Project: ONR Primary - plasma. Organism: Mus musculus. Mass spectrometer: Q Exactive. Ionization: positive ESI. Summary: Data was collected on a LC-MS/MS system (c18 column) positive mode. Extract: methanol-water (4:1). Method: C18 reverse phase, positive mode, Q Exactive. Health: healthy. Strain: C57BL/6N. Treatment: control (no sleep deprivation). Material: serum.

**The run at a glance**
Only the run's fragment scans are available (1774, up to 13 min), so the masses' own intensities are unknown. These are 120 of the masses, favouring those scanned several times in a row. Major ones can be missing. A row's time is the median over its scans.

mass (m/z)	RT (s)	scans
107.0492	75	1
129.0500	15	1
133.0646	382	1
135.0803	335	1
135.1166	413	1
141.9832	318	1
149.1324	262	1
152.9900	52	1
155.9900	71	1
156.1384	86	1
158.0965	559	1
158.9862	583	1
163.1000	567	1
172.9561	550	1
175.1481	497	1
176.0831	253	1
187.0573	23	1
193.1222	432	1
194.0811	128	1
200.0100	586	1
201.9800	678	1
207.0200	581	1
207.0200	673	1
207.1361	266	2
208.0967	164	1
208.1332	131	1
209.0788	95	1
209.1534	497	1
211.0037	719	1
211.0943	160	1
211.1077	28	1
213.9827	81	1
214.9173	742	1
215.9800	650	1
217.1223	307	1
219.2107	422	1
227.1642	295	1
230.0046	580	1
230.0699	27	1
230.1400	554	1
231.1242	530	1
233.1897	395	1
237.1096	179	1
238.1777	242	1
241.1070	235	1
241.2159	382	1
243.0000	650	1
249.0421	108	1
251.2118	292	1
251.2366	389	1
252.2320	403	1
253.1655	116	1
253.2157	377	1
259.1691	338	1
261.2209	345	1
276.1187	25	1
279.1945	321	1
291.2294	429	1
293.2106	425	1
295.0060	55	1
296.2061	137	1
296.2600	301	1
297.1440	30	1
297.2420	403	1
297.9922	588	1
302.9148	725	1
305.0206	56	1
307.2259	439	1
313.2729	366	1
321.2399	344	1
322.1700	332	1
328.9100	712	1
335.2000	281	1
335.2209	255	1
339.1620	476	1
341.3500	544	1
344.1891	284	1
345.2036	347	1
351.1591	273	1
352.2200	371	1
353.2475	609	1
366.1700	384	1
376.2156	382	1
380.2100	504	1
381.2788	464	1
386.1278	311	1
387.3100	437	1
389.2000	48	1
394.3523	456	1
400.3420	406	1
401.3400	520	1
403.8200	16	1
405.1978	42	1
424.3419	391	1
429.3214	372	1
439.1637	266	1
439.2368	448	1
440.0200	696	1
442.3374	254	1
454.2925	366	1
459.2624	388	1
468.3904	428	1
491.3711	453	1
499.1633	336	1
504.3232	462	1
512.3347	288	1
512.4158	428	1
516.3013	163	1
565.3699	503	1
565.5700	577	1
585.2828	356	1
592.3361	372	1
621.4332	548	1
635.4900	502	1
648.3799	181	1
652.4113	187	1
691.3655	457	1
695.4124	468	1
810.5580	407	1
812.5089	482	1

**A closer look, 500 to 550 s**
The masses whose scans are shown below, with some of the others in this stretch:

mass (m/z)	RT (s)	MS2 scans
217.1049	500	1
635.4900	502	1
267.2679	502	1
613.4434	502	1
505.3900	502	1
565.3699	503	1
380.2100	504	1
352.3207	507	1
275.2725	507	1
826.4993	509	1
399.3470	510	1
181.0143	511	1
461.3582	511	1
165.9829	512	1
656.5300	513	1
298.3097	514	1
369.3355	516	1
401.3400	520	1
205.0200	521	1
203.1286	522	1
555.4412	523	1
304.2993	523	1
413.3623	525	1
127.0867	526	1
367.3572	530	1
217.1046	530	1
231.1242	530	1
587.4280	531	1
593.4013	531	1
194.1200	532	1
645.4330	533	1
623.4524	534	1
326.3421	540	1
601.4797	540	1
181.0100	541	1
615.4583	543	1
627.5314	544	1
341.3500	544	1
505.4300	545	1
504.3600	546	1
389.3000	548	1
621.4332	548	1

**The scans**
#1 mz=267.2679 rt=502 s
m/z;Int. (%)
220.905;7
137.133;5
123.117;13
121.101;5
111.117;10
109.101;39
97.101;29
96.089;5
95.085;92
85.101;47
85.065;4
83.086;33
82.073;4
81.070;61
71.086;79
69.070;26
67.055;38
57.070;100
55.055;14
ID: Ion formula C18H35O+; adduct and structure open. Class: Fatty Acyls.
Peak assignments:
55.055 C4H7+
57.070 C4H9+
67.055 C5H7+
69.070 C5H9+ (C13H26O lost)
71.086 C5H11+ (C13H24O lost)
81.070 C6H9+ (C12H26O lost)
83.086 C6H11+ (C12H24O lost)
85.065 C5H9O+ (C13H26 lost)
85.101 C6H13+ (C12H22O lost)
95.085 C7H11+ (C11H24O lost)
97.101 C7H13+ (C11H22O lost)
109.101 C8H13+ (C10H22O lost)
111.117 C8H15+ (C10H20O lost)
121.101 C9H13+
123.117 C9H15+ (C9H20O lost)
137.133 C10H17+ (C8H18O lost)

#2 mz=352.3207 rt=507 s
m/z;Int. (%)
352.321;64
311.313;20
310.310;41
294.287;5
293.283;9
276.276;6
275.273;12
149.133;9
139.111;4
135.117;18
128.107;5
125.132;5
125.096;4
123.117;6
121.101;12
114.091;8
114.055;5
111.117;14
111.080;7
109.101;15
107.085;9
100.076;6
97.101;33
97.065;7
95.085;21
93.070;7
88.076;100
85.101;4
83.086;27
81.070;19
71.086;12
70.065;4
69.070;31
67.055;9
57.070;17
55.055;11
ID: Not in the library, but it fragments like FA 18:1 amide of homoserine lactone offset by -13.9793 = +H2 -O. 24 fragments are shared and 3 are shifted. That gives C22H41NO2 ([M+H]+). The link is tentative.
Peak assignments:
55.055 C4H7+
57.070 C4H9+
67.055 C5H7+
69.070 C5H9+
70.065 C4H8N+
71.086 C5H11+
81.070 C6H9+
83.086 C6H11+
85.101 C6H13+
88.076 C4H10NO+
93.070 C7H9+
95.085 C7H11+
97.065 C6H9O+
97.101 C7H13+
107.085 C8H11+
109.101 C8H13+
111.080 C7H11O+
111.117 C8H15+
121.101 C9H13+
123.117 C9H15+
125.096 C8H13O+
125.132 C9H17+
135.117 C10H15+
139.111 C9H15O+
149.133 C11H17+
352.321 precursor

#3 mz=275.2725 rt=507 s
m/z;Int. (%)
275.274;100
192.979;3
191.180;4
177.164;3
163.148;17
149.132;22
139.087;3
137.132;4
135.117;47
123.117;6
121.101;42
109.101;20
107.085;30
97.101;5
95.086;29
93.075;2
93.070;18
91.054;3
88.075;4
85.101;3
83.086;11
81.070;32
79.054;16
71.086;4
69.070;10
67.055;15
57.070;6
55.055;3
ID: Ion formula C20H35+; adduct and structure open.
Candidates for C20H36O [M+H-H2O]+, with the chance of each:
icosa-9,11,14-trien-8-ol, CCCCCC=CCC=CC=CC(O)CCCCCCC, p=0.06
6R,7S-Epoxy-3Z,9Z-eicosadiene, CCC=CCC1OC1CC=CCCCCCCCCCC, p=0.04
none of these, p=0.90
Peak assignments:
55.055 C4H7+
57.070 C4H9+
67.055 C5H7+
69.070 C5H9+
71.086 C5H11+
79.054 C6H7+ (C14H28 lost)
81.070 C6H9+ (C14H26 lost)
83.086 C6H11+ (C14H24 lost)
85.101 C6H13+ (C14H22 lost)
91.054 C7H7+ (C13H28 lost)
93.070 C7H9+ (C13H26 lost)
95.086 C7H11+ (C13H24 lost)
97.101 C7H13+ (C13H22 lost)
107.085 C8H11+ (C12H24 lost)
109.101 C8H13+ (C12H22 lost)
121.101 C9H13+ (C11H22 lost)
123.117 C9H15+ (C11H20 lost)
135.117 C10H15+ (C10H20 lost)
137.132 C10H17+ (C10H18 lost)
149.132 C11H17+ (C9H18 lost)
163.148 C12H19+ (C8H16 lost)
177.164 C13H21+ (C7H14 lost)
191.180 C14H23+ (C6H12 lost)
275.274 precursor

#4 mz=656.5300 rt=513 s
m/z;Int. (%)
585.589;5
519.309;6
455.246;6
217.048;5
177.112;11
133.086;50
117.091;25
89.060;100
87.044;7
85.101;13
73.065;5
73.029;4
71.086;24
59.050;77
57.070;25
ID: C34H74NO10+; most likely C34H70O10 as [M+NH4]+. No structure assigned. Class: Organooxygen compounds.
Candidates for C34H70O10 [M+NH4]+, with the chance of each:
CCCCCCCCCCCCCOCC(C)OCC(C)OCC(C)OCCOCCOCCOCCOCCOCCO, p=0.24
CCCCCCCCCCCCCCCCOCCOCCOCCOCCOCCOCCOCCOCCOCCO, p=0.06
CCCCCCCCCCCCCCOCC(C)OCC(C)OCCOCCOCCOCCOCCOCCOCCO, p=0.05
CCCCCCCCCCCOCC(C)OCC(C)OCC(C)OCC(C)OCC(C)OCCOCCOCCOCCO (in silico), p=0.03
none of these, p=0.62
Peak assignments:
57.070 C4H9+
59.050 C3H7O+
71.086 C5H11+
73.029 C3H5O2+
73.065 C4H9O+
85.101 C6H13+
87.044 C4H7O2+
117.091 C6H13O2+

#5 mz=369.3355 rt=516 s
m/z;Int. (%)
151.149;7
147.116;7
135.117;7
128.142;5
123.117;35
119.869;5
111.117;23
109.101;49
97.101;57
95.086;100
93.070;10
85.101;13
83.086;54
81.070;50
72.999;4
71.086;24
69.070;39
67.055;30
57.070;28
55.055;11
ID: Ion formula C23H45O3+; adduct and structure open.
Peak assignments:
55.055 C4H7+
57.070 C4H9+
67.055 C5H7+
69.070 C5H9+
71.086 C5H11+
81.070 C6H9+
83.086 C6H11+
85.101 C6H13+
93.070 C7H9+
95.086 C7H11+
97.101 C7H13+
109.101 C8H13+
111.117 C8H15+
123.117 C9H15+
135.117 C10H15+
151.149 C11H19+

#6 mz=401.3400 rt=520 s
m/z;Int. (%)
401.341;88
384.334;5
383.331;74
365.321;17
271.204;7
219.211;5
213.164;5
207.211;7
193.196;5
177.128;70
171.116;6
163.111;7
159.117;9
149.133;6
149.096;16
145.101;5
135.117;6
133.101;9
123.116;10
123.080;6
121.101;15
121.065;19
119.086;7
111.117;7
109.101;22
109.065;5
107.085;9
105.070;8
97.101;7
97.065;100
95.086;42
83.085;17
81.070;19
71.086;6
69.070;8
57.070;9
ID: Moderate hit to 7-alpha-hydroxy-4-cholesten-3-one, CC(C)CCCC(C)C1CCC2C3C(O)CC4=CC(=O)CCC4(C)C3CCC12C; C27H44O2 as [M+H]+. The formula is firmer than the structure. The spectrum does not separate it from 7alpha-Hydroxy-4-cholesten-3-one (CC(C)CCCC(C)C1CCC2C3C(O)C=C4CC(=O)CCC4(C)C3CCC12C).
Peak assignments:
71.086 C5H11+
81.070 C6H9+
83.085 C6H11+
95.086 C7H11+
97.065 C6H9O+
105.070 C8H9+
107.085 C8H11+
109.101 C8H13+
111.117 C8H15+
119.086 C9H11+
121.065 C8H9O+
123.116 C9H15+
135.117 C10H15+
149.096 C10H13O+
163.111 C11H15O+
171.116 C13H15+
177.128 C12H17O+
193.196 C14H25+
207.211 C15H27+ (C12H18O2 lost)
365.321 C27H41+ (2 H2O lost)
383.331 C27H43O+ (H2O lost)
401.341 precursor

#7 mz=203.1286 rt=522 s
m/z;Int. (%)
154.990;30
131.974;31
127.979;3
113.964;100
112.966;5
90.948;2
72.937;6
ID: Tentative composition C11H15N4+. This ion alone may not settle the call. Much of the strong signal is not assigned to this ion.

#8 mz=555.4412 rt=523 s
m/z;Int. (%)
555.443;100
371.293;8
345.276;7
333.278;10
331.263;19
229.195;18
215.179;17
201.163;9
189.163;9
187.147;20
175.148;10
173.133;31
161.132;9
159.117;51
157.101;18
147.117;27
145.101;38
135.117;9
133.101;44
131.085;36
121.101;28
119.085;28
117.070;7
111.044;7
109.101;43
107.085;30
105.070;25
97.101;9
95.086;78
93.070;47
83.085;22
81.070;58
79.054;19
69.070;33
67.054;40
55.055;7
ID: Ion formula C36H59O4+; adduct and structure open.
Peak assignments:
55.055 C4H7+
67.054 C5H7+
69.070 C5H9+
79.054 C6H7+
81.070 C6H9+
83.085 C6H11+
93.070 C7H9+
95.086 C7H11+
97.101 C7H13+
105.070 C8H9+
107.085 C8H11+
109.101 C8H13+
111.044 C6H7O2+
117.070 C9H9+
119.085 C9H11+
121.101 C9H13+
131.085 C10H11+
133.101 C10H13+
135.117 C10H15+
145.101 C11H13+
147.117 C11H15+
157.101 C12H13+
159.117 C12H15+
161.132 C12H17+
173.133 C13H17+
175.148 C13H19+
187.147 C14H19+
189.163 C14H21+
201.163 C15H21+
215.179 C16H23+
229.195 C17H25+
331.263 C22H35O2+
333.278 C22H37O2+
371.293 C25H39O2+ (C11H20O2 lost)
555.443 precursor

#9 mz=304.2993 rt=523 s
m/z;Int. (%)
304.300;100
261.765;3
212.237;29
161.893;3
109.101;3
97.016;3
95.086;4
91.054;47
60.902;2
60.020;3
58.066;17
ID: Ion formula C21H38N+; adduct and structure open.
Peak assignments:
58.066 C3H8N+
91.054 C7H7+
95.086 C7H11+
109.101 C8H13+ (C13H25N lost)
212.237 C14H30N+ (C7H8 lost)
304.300 precursor

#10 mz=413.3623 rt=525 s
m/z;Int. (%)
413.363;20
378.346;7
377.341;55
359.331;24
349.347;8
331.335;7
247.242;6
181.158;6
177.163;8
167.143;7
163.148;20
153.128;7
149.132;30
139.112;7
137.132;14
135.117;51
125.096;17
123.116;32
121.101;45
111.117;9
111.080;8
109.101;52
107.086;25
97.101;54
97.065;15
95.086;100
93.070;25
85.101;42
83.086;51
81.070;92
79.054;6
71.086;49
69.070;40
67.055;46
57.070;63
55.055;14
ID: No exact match. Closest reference: MG 16:1 ([M+H]+ 329.2686), shifted by +84.0939 (+C6H12). 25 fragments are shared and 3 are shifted. So [M+H]+ of C25H48O4. Suggests C6H12 more (longer chain). The formula is firmer than the structure.
Peak assignments:
55.055 C4H7+
57.070 C4H9+
67.055 C5H7+
69.070 C5H9+
71.086 C5H11+
79.054 C6H7+
81.070 C6H9+
83.086 C6H11+
85.101 C6H13+
93.070 C7H9+
95.086 C7H11+
97.065 C6H9O+
97.101 C7H13+
107.086 C8H11+
109.101 C8H13+
111.080 C7H11O+
111.117 C8H15+
121.101 C9H13+
123.116 C9H15+
125.096 C8H13O+
135.117 C10H15+
137.132 C10H17+
139.112 C9H15O+
149.132 C11H17+
163.148 C12H19+
167.143 C11H19O+
177.163 C13H21+
181.158 C12H21O+
413.363 precursor

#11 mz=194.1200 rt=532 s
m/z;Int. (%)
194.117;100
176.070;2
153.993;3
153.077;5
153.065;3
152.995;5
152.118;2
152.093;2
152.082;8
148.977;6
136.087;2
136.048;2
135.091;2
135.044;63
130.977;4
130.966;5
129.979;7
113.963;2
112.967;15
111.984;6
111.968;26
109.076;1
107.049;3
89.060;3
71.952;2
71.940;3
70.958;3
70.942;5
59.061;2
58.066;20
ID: C11H16NO2+; most likely C11H15NO2 as [M+H]+. No structure assigned.
Peak assignments:
58.066 C3H8N+ (C8H8O2 lost)
107.049 C7H7O+ (C4H9NO lost)
135.044 C8H7O2+ (C3H9N lost)
194.117 precursor

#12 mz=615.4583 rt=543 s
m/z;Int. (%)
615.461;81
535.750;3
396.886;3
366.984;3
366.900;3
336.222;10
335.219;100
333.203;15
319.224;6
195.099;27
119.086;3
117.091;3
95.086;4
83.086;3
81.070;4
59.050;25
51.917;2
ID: Tentative composition C36H64NaO6+. A better scan would help confirm this.
Peak assignments:
59.050 C3H7O+
95.086 C7H11+
195.099 C9H16NaO3+
319.224 C18H32NaO3+
333.203 C18H30NaO4+
335.219 C18H32NaO4+
615.461 precursor

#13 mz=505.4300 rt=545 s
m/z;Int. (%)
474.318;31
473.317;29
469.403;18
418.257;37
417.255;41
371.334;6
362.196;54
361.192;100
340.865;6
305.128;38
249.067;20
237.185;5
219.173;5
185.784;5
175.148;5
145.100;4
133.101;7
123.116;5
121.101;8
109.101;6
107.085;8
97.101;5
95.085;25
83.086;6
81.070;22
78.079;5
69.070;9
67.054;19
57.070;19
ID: Fragments with one fitting formula: 133.101 C10H13+, 121.101 C9H13+, 109.101 C8H13+, 107.085 C8H11+, 95.085 C7H11+, 83.086 C6H11+, 81.070 C6H9+, 69.070 C5H9+, 67.054 C5H7+, 57.070 C4H9+.

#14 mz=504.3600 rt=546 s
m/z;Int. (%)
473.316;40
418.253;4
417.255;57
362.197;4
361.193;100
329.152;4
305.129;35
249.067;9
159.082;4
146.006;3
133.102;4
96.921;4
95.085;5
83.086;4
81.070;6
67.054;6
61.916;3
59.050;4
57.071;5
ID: Fragments with one fitting formula: 81.070 C6H9+, 67.054 C5H7+, 57.071 C4H9+.

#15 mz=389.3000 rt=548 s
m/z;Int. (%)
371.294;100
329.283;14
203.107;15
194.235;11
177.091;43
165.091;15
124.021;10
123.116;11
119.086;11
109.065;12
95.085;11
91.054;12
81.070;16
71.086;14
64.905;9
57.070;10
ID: Fragments with one fitting formula: 165.091 C10H13O2+, 123.116 C9H15+, 119.086 C9H11+, 109.065 C7H9O+, 95.085 C7H11+, 91.054 C7H7+, 81.070 C6H9+, 71.086 C5H11+, 57.070 C4H9+.

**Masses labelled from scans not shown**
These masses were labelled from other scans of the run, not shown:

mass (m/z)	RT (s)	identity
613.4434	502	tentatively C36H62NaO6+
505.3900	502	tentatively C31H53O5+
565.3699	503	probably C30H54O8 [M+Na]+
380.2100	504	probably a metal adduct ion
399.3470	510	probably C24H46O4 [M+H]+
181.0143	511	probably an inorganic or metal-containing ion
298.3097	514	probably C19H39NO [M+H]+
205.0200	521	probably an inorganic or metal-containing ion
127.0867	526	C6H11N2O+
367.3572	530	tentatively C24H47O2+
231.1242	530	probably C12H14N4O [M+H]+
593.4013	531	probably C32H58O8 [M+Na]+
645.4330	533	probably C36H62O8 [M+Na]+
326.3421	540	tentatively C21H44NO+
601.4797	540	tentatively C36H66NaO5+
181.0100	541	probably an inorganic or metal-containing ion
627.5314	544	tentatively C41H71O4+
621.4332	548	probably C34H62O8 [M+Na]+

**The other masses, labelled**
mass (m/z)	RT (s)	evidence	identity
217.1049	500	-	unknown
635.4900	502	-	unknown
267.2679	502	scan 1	C18H35O+
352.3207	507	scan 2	probably C22H41NO2 [M+H]+
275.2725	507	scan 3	C20H35+
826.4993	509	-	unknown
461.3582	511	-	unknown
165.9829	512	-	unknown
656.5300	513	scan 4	probably C34H70O10 [M+NH4]+
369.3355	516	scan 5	C23H45O3+
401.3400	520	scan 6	tentatively 7-alpha-hydroxy-4-cholesten-3-one or an isomer, C27H44O2 [M+H]+
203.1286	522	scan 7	tentatively C11H15N4+ (the spectrum may be mixed)
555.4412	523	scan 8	C36H59O4+
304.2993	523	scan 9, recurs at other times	C21H38N+ (perhaps background, or a peak's tail)
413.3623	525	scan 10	probably C25H48O4 [M+H]+
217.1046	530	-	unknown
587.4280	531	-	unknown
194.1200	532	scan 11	probably C11H15NO2 [M+H]+
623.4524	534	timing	probably [M+H]+ of the molecule that gives 645.4330 (C36H62O8)
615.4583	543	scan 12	tentatively C36H64NaO6+
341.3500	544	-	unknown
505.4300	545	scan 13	unknown
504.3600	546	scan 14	unknown
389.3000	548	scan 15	unknown

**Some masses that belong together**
- At 533 s, 2 masses probably come from one molecule, C36H62O8: 645.4330 [M+Na]+ and 623.4524 [M+H]+.